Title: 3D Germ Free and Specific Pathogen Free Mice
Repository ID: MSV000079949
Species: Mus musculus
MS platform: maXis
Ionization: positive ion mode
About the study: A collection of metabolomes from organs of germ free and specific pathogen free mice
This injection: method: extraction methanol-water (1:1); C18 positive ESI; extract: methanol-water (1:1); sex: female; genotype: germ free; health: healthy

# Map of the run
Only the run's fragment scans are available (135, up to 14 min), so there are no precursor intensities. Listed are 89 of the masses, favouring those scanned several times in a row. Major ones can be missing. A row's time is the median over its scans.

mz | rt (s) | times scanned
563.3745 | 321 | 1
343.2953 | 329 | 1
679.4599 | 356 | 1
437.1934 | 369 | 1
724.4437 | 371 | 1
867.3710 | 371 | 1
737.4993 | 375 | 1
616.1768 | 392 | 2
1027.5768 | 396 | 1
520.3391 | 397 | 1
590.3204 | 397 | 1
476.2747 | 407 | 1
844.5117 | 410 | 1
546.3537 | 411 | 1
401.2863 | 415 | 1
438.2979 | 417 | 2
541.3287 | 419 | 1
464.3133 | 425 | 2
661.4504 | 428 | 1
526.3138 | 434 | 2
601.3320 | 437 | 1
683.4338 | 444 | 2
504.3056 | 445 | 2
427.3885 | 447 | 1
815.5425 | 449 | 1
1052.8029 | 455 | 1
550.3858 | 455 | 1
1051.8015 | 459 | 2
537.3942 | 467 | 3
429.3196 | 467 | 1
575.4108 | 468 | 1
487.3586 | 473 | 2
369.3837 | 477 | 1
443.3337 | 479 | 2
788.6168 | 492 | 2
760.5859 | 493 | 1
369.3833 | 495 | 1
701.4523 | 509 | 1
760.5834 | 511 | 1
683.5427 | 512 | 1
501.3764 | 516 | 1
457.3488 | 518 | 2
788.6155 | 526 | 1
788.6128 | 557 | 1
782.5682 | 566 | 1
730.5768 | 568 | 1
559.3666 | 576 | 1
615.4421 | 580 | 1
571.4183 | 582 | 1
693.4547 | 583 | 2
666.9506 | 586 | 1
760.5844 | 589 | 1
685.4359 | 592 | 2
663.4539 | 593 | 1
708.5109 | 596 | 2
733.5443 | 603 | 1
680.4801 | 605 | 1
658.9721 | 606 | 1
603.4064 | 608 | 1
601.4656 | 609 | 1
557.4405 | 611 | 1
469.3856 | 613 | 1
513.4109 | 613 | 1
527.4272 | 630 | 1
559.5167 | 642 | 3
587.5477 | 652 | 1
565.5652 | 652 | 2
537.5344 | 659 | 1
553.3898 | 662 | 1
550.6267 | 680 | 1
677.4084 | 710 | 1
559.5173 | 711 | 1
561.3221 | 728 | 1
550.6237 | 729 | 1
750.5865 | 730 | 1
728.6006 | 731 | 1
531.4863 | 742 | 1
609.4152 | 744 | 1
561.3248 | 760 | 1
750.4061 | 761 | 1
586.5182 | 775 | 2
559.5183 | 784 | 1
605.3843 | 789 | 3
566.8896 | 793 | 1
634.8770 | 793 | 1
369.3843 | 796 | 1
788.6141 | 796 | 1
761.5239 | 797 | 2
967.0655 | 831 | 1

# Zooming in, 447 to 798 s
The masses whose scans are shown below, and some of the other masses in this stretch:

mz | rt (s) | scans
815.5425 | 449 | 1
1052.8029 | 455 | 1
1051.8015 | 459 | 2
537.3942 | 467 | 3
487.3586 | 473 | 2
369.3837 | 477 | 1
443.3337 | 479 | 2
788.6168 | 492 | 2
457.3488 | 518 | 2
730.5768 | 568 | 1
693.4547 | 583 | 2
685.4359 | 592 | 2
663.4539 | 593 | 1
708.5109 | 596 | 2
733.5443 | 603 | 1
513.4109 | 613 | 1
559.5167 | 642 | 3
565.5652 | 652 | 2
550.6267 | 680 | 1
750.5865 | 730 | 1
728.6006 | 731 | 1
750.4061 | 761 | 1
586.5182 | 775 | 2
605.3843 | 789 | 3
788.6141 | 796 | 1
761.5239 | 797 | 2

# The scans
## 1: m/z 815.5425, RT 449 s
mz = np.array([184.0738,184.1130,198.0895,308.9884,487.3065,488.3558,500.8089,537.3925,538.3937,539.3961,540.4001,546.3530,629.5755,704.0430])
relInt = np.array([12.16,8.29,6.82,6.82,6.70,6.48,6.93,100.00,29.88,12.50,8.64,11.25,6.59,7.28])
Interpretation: Best ion formula, uncertain: C44H80O11P+. This ion alone may not settle the call.
Peak assignments:
  537.3925 = C28H58O7P+

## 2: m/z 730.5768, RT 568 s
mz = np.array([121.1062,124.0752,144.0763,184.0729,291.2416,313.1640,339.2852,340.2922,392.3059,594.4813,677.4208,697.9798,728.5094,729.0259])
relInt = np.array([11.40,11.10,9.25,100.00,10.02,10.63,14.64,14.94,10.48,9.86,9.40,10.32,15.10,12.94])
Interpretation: Best ion formula, uncertain: C41H81NO7P+. A better scan would help confirm this.
Peak assignments:
  184.0729 = C5H15NO4P+
  124.0752 = C7H10NO+

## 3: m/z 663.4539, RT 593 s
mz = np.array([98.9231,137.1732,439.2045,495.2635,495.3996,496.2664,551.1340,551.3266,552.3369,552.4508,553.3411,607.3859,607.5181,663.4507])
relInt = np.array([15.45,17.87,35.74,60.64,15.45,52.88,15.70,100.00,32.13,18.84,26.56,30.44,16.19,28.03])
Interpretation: Tentatively Tris(2,4-di-tert-butylphenyl)phosphate, CC(C)(C)c1ccc(OP(=O)(Oc2ccc(C(C)(C)C)cc2C(C)(C)C)Oc2ccc(C(C)(C)C)cc2C(C)(C)C)c(C(C)(C)C)c1 (C42H63O4P, [M+H]+).

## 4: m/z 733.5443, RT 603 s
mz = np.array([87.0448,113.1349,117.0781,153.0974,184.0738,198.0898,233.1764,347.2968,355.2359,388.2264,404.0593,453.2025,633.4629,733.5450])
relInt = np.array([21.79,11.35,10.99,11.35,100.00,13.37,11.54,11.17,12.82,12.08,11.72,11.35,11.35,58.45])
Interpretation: Best ion formula, uncertain: C39H78N2O8P+.
Peak assignments:
  198.0898 = C6H17NO4P+
  184.0738 = C5H15NO4P+
  87.0448 = C4H7O2+

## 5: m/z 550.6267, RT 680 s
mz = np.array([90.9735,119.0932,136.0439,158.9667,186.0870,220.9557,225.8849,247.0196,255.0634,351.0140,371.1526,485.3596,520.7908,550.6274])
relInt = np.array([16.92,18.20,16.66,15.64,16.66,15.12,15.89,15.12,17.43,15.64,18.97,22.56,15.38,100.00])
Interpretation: Best ion formula, uncertain: C38H80N+. A better scan would help confirm this. Some main peaks are unassigned, so the spectrum may be mixed.

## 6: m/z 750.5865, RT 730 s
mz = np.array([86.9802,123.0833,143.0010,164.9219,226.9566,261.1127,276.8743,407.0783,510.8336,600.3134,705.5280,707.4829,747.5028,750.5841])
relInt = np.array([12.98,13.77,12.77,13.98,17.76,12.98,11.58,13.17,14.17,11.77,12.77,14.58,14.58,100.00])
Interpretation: Best ion formula, uncertain: C42H81NNaO8+. This ion alone may not settle the call.

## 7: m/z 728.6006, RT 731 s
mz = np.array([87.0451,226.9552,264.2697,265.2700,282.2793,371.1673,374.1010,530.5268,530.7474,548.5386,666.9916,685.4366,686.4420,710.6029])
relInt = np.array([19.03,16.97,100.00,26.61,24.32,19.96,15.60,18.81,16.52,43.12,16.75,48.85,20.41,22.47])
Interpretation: The fragments point to hexosylceramide: HexCer 18:1;O2/18:0, C42H81NO8, [M+H]+. Double-bond positions are not determined.
Peak assignments:
  548.5386 = C36H70NO2+ (loss of C6H12O6)
  530.5268 = C36H68NO+ (loss of C6H14O7)
  282.2793 = C18H36NO+
  264.2697 = C18H34N+
  87.0451 = C4H7O2+

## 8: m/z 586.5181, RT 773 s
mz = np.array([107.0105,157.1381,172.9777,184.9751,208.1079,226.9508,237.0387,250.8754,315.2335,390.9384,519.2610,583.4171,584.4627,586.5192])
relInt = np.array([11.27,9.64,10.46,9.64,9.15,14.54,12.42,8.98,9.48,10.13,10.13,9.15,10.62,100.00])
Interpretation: Best ion formula, uncertain: C36H69NNaO3+. This ion alone may not settle the call.

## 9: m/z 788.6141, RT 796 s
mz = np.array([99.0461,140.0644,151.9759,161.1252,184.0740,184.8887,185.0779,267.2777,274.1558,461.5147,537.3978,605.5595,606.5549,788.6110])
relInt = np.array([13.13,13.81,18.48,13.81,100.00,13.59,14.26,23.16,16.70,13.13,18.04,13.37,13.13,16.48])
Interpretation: Likely the lipid PC 36:1 (C44H86NO8P, [M+H]+).

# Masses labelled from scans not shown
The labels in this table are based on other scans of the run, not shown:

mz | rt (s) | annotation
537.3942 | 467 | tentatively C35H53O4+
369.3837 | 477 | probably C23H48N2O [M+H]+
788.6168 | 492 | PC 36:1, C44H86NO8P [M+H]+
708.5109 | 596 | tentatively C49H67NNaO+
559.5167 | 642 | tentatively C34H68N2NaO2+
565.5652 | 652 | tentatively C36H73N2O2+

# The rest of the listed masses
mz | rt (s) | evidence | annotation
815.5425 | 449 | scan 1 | tentatively C44H80O11P+
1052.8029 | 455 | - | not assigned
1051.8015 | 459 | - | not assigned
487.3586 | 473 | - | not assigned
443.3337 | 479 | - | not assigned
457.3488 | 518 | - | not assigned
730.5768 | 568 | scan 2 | tentatively C41H81NO7P+
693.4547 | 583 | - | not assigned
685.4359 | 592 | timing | probably [M+Na]+ of the molecule that gives 663.4539 (tentatively Tris(2,4-di-tert-butylphenyl)phosphate), usually a lab contaminant
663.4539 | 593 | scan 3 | tentatively Tris(2,4-di-tert-butylphenyl)phosphate, C42H63O4P [M+H]+, usually a lab contaminant
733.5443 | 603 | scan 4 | tentatively C39H78N2O8P+
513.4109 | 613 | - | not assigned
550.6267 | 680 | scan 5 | tentatively C38H80N+ (the spectrum may be mixed)
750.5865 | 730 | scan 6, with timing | probably [M+Na]+ of the molecule that gives 728.6006 (HexCer 18:1;O2/18:0)
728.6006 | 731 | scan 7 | HexCer 18:1;O2/18:0, C42H81NO8 [M+H]+
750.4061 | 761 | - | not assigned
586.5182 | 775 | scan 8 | tentatively C36H69NNaO3+
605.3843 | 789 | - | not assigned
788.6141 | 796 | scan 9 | likely PC 36:1, C44H86NO8P [M+H]+
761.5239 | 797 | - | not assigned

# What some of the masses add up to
- At 593 s, 2 masses probably come from one molecule, tentatively Tris(2,4-di-tert-butylphenyl)phosphate (C42H63O4P), usually a lab contaminant: 663.4539 [M+H]+ and 685.4359 [M+Na]+.
- At 731 s, 2 masses probably come from one molecule, HexCer 18:1;O2/18:0 (C42H81NO8): 728.6006 [M+H]+ and 750.5865 [M+Na]+.